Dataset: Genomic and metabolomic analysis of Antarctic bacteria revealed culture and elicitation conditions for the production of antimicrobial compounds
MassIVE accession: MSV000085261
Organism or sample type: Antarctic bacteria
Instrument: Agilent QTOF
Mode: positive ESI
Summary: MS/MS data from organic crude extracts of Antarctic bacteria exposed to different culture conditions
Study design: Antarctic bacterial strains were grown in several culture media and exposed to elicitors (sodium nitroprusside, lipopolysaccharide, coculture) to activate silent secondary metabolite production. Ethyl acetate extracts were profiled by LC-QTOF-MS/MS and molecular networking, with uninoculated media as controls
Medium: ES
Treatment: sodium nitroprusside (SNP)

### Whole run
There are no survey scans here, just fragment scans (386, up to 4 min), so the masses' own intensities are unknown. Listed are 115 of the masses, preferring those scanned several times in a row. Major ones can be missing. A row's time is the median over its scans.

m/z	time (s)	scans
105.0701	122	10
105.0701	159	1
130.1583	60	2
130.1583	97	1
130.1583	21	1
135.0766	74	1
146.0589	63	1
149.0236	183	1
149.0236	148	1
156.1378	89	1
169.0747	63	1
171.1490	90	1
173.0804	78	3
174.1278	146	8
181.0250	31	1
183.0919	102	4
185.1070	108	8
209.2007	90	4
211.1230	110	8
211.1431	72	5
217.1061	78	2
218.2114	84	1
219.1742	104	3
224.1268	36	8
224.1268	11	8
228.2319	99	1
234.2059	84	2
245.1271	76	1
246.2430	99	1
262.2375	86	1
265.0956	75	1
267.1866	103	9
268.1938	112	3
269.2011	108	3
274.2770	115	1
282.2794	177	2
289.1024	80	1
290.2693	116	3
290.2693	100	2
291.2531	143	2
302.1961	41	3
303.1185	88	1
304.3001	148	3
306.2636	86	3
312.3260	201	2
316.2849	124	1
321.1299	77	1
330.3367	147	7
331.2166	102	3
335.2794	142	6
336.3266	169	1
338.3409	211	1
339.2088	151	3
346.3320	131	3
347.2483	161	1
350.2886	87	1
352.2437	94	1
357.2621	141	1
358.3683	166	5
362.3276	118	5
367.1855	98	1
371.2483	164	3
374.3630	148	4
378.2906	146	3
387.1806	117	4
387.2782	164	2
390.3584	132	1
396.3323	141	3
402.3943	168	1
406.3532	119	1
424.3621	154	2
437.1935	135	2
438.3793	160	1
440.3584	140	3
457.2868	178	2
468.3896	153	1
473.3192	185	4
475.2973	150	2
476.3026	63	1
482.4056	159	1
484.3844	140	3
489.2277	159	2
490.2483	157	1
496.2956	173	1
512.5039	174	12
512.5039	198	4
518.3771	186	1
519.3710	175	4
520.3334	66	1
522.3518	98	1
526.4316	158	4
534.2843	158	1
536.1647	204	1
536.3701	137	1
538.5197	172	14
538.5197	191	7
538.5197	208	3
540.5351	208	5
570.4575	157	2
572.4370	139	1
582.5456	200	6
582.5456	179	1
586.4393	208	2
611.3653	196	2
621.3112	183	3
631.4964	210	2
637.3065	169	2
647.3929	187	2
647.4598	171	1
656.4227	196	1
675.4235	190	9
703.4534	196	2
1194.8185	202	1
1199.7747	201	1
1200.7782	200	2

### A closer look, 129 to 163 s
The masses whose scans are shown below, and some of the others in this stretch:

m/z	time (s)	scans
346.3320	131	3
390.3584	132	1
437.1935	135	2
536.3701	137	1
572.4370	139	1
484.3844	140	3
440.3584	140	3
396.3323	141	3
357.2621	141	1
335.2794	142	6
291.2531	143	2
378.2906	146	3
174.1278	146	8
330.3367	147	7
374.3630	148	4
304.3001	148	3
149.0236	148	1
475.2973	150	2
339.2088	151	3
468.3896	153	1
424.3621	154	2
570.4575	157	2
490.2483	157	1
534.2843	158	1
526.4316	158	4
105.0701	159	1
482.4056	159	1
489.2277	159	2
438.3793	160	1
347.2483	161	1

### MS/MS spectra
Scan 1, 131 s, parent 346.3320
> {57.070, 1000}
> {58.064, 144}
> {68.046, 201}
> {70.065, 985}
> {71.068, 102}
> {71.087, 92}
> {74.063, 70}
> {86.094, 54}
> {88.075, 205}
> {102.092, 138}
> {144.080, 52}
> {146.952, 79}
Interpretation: Peaks explained: 88.075 C4H10NO+, 70.065 C4H8N+, 58.064 C3H8N+, 57.070 C4H9+. Likely formula C20H43NO3 ([M+H]+, ion C20H44NO3+). Confidence 0.86.
Ranked candidates for C20H43NO3 [M+H]+:
2-[2-(2-hydroxyethoxy)ethyl-tetradecylamino]ethanol, CCCCCCCCCCCCCCN(CCO)CCOCCO: 0.44
2-[2-hydroxyethyl(2-tetradecoxyethyl)amino]ethanol, CCCCCCCCCCCCCCOCCN(CCO)CCO: 0.25
other: 0.31

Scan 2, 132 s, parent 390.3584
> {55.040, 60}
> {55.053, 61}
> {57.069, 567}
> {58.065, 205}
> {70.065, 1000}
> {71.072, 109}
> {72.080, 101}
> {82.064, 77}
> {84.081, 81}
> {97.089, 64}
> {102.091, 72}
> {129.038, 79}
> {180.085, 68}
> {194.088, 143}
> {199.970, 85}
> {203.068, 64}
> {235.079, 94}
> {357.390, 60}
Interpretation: Ion formula probably C22H48NO4+. Confidence 0.66.
Ranked candidates for C22H47NO4 [M+H]+:
CCCCCCCCCCCCCCN(CCOCCO)CCOCCO: 0.28
other: 0.72

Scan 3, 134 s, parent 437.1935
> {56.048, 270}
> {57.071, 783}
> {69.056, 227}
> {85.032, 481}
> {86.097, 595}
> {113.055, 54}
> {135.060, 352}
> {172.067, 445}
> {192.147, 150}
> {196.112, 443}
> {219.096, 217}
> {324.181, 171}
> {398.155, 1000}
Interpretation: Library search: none. No confident formula. By mass alone: 86.097 C5H12N+, 57.071 C4H9+, 56.048 C3H6N+.

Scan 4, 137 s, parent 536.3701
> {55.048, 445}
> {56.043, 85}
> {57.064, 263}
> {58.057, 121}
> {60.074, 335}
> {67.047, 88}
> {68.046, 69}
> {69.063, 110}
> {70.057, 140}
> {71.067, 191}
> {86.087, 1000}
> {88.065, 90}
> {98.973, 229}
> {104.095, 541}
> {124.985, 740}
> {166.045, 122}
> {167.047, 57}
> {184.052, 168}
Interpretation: Composition C27H55NO7P+; not identified further. This scan alone may not settle the call. Much of the strong signal is not assigned to this ion.

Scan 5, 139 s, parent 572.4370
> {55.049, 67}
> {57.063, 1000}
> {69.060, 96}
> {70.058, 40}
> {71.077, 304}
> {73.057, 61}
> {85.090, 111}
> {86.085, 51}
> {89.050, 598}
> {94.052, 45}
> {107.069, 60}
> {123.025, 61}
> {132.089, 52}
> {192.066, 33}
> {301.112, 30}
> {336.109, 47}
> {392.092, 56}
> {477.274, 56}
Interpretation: Composition C28H62NO10+; not identified further. This scan alone may not settle the call. Much of the strong signal is not assigned to this ion.

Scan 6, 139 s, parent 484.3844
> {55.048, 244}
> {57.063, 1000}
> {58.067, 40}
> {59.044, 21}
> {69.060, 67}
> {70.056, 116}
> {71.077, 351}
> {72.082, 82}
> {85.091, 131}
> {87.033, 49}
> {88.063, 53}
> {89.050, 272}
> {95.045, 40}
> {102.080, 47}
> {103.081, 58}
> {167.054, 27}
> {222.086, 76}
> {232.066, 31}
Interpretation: Ion formula probably C24H54NO8+. This scan alone may not settle the call. Much of the strong signal is not assigned to this ion.

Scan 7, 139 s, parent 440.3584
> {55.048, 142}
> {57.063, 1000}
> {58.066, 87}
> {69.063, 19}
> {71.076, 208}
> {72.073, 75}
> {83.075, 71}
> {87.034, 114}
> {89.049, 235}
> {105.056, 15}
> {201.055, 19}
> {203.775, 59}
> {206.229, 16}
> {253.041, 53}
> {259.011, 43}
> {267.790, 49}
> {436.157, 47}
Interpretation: Ion formula probably C22H50NO7+. This scan alone may not settle the call. Much of the strong signal is not assigned to this ion.

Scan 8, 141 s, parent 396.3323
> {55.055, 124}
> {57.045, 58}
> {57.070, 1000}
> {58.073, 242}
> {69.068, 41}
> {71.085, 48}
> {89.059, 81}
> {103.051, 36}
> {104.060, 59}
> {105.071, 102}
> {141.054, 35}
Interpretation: Assigned ions: 105.071 C8H9+, 57.070 C4H9+, 55.055 C4H7+. Ion formula probably C20H46NO6+. Confidence 0.68.
Ranked candidates for C20H42O6 [M+NH4]+:
2-[2-[2-[2-(2-decoxyethoxy)ethoxy]ethoxy]ethoxy]ethanol, CCCCCCCCCCOCCOCCOCCOCCOCCO: 0.16
CCCCC(CC)CCCOCCOCCOCCOCCOCCO: 0.06
CCCCCCC(C)CCOCCOCCOCCOCCOCCO: 0.04
other: 0.74

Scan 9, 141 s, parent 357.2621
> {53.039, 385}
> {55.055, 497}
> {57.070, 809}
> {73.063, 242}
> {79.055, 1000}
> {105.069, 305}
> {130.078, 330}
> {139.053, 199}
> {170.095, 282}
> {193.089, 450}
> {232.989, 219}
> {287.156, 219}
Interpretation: Composition C20H37O5+; not identified further. This scan alone may not settle the call. Confidence 0.95.
Ranked candidates for C20H36O5 [M+H]+:
13,14-dihydro Prostaglandin E1, CCCCCC(O)CCC1C(O)CC(=O)C1CCCCCCC(=O)O: 0.13
other: 0.87

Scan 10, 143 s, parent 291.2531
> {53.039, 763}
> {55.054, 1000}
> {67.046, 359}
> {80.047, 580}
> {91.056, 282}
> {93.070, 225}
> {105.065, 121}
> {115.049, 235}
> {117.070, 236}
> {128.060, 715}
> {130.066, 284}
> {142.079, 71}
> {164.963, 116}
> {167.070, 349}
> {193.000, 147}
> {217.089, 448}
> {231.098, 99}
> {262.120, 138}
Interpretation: Ion formula probably C16H35O4+. This scan alone may not settle the call. Much of the strong signal is not assigned to this ion.

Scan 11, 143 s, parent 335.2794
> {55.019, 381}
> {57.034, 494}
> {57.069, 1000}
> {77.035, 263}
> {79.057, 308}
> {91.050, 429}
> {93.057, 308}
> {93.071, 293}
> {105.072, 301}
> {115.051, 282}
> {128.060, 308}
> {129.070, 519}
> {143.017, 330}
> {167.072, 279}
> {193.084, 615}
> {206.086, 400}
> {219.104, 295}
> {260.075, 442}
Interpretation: Ion formula probably C18H39O5+. This scan alone may not settle the call. Much of the strong signal is not assigned to this ion.

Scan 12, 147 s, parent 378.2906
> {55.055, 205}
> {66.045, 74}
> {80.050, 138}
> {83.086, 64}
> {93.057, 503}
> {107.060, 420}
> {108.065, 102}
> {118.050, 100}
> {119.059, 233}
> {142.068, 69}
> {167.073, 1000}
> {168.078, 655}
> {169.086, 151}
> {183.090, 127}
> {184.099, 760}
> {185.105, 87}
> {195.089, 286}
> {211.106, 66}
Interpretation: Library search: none. No confident formula. By mass alone: 83.086 C6H11+, 80.050 C5H6N+, 55.055 C4H7+.

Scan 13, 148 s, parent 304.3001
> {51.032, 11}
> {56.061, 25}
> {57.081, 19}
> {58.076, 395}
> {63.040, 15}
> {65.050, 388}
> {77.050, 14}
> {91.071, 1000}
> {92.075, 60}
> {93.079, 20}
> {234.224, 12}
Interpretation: Composition C21H38N+; not identified further. Much of the strong signal is not assigned to this ion.

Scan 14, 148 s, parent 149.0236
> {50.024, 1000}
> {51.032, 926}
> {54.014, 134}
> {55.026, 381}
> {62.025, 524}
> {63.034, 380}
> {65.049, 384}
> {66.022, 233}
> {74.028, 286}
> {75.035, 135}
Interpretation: Ion formula probably C8H5O3+. Much of the strong signal is not assigned to this ion.

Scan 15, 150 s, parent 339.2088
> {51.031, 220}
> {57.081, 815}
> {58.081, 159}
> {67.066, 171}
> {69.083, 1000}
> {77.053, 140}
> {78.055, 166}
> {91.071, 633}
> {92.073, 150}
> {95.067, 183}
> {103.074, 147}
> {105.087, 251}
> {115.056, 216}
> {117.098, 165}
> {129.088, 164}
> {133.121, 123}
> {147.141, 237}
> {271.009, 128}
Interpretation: Ion formula probably C21H27N2O2+. This scan alone may not settle the call. Much of the strong signal is not assigned to this ion.

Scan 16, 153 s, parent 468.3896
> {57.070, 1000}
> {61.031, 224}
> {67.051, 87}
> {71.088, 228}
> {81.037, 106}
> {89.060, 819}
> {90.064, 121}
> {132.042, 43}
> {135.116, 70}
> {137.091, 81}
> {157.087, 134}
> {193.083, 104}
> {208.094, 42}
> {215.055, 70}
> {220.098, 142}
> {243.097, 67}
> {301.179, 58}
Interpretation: Assigned product ions: 157.087 C8H13O3+, 135.116 C10H15+, 57.070 C4H9+. Likely formula C24H50O7 ([M+NH4]+, ion C24H54NO7+). Confidence 0.86. Likely class: Organooxygen compounds.
Ranked candidates for C24H50O7 [M+NH4]+:
Hexaethylene glycol monododecyl ether, CCCCCCCCCCCCOCCOCCOCCOCCOCCOCCO: 0.54
other: 0.46

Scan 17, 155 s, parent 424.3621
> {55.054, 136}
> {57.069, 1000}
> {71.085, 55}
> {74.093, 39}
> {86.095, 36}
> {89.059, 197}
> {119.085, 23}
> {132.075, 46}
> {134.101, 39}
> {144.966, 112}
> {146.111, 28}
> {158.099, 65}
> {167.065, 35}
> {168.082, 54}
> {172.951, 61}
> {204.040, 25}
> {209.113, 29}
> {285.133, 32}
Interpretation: [M+NH4]+ of C22H46O6; a weak lead is Laureth-5, CCCCCCCCCCCCOCCOCCOCCOCCOCCO or something close to it. Confidence 0.56.

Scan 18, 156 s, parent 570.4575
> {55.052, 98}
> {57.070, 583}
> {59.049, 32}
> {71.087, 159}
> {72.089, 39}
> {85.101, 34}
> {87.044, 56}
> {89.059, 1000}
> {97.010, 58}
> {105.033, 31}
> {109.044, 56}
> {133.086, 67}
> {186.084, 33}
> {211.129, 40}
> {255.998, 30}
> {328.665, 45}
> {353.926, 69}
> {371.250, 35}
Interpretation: Assigned ions: 89.059 C4H9O2+, 57.070 C4H9+. Ion formula probably C29H64NO9+. Confidence 0.58.
Ranked candidates for C29H60O9 [M+NH4]+:
CCCCCCCCCCCCCOCCOCCOCCOCCOCCOCCOCCOCCO: 0.21
other: 0.79

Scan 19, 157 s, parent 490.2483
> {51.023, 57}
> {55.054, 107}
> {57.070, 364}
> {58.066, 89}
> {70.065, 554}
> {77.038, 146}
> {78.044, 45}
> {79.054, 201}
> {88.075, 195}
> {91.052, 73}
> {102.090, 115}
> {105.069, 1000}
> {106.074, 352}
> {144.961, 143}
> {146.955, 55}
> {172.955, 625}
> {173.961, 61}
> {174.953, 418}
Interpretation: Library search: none. No confident formula. By mass alone: 88.075 C4H10NO+, 79.054 C6H7+, 70.065 C4H8N+, 57.070 C4H9+, 55.054 C4H7+.

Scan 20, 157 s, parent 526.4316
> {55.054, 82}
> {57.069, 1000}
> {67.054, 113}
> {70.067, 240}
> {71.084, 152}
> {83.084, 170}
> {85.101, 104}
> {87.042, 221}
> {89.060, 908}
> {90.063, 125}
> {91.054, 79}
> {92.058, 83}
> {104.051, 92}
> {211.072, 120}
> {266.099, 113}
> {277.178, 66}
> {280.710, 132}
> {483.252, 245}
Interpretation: Ion formula probably C27H60NO8+. This scan alone may not settle the call. Confidence 0.73.
Ranked candidates for C27H56O8 [M+NH4]+:
CCCCCCCCCCCCCOCCOCCOCCOCCOCCOCCOCCO: 0.30
CC(C)CCCCCCCCCCOCCOCCOCCOCCOCCOCCOCCO: 0.05
other: 0.65

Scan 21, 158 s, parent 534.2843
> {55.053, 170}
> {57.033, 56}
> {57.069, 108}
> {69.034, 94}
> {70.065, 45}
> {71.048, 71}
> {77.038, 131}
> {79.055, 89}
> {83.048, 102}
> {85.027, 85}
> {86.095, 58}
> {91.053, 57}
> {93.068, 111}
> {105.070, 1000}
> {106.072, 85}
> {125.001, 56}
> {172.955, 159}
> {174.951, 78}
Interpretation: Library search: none. No confident formula. By mass alone: 105.070 C8H9+, 86.095 C5H12N+, 79.055 C6H7+, 57.069 C4H9+, 55.053 C4H7+.

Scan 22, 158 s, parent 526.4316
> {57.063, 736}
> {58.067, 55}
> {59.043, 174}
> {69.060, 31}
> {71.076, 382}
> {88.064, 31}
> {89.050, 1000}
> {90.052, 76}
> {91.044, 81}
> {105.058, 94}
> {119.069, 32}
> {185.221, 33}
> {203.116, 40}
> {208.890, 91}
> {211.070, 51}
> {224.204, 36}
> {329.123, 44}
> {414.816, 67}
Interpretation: Ion formula probably C27H60NO8+. This scan alone may not settle the call. Much of the strong signal is not assigned to this ion.

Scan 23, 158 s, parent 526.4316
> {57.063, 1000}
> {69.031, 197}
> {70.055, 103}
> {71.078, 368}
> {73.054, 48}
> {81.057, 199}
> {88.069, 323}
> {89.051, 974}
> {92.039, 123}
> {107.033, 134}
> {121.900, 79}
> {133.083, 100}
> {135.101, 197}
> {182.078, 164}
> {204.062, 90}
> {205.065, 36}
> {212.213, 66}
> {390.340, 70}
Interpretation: Ion formula probably C27H60NO8+. This scan alone may not settle the call. Much of the strong signal is not assigned to this ion.

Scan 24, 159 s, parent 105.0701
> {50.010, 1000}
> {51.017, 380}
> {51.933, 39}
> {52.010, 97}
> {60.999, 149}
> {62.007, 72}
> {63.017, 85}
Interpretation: Composition C8H9+; not identified further. Much of the strong signal is not assigned to this ion.

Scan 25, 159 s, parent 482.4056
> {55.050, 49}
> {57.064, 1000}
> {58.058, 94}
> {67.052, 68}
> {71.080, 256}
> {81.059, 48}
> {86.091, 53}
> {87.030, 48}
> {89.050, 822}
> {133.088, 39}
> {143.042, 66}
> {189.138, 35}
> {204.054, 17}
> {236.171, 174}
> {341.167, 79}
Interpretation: Ion formula probably C25H56NO7+. This scan alone may not settle the call. Much of the strong signal is not assigned to this ion.

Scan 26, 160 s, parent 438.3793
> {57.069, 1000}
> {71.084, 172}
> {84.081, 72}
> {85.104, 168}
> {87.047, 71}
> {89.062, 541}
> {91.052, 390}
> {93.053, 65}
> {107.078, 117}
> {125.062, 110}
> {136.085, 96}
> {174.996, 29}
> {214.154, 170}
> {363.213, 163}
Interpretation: Composition C23H52NO6+; not identified further. This scan alone may not settle the call. Much of the strong signal is not assigned to this ion.

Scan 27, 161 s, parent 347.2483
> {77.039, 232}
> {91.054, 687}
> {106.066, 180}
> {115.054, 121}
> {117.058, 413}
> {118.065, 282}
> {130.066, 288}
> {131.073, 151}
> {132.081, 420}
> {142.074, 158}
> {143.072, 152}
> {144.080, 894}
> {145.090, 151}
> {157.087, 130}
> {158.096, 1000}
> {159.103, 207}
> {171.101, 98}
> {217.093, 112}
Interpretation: Ion formula probably C24H31N2+. Confidence 0.57.
Ranked candidates for C24H30N2 [M+H]+:
CC1=CC(C)(C)Nc2ccc(C3(C)CC(C)(C)Nc4ccccc43)cc21: 0.16
other: 0.84

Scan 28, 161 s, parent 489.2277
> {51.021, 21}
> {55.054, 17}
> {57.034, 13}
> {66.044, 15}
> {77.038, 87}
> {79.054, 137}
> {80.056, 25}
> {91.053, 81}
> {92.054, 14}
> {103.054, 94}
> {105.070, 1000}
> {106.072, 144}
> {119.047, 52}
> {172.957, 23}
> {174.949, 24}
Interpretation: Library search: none. No confident formula. By mass alone: 105.070 C8H9+, 79.054 C6H7+.

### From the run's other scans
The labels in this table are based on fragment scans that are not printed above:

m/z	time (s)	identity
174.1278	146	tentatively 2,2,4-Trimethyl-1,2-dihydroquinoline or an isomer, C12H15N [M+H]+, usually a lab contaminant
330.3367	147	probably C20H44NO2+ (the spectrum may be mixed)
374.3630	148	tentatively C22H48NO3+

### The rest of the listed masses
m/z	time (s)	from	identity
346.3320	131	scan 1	probably C20H43NO3 [M+H]+
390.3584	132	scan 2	tentatively C22H48NO4+
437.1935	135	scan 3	not assigned
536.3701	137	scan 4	probably C27H55NO7P+ (the spectrum may be mixed)
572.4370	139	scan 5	probably C28H62NO10+ (the spectrum may be mixed)
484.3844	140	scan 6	tentatively C24H54NO8+ (the spectrum may be mixed)
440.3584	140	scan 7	tentatively C22H50NO7+ (the spectrum may be mixed)
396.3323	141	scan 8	tentatively C20H46NO6+
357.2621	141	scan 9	probably C20H37O5+
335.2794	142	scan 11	tentatively C18H39O5+ (the spectrum may be mixed)
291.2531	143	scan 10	tentatively C16H35O4+ (the spectrum may be mixed)
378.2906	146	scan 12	not assigned
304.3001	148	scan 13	probably C21H38N+ (the spectrum may be mixed)
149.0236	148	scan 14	tentatively C8H5O3+ (the spectrum may be mixed)
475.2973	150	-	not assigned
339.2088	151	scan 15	tentatively C21H27N2O2+ (the spectrum may be mixed)
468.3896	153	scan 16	probably C24H50O7 [M+NH4]+
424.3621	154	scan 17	tentatively Laureth-5 or an isomer, C22H46O6 [M+NH4]+, usually a lab contaminant
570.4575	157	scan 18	tentatively C29H64NO9+
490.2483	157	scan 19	not assigned
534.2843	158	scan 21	not assigned
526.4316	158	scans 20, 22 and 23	tentatively C27H60NO8+
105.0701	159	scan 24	probably C8H9+ (the spectrum may be mixed)
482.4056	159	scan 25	tentatively C25H56NO7+ (the spectrum may be mixed)
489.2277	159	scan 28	not assigned
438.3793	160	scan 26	probably C23H52NO6+ (the spectrum may be mixed)
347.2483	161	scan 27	tentatively C24H31N2+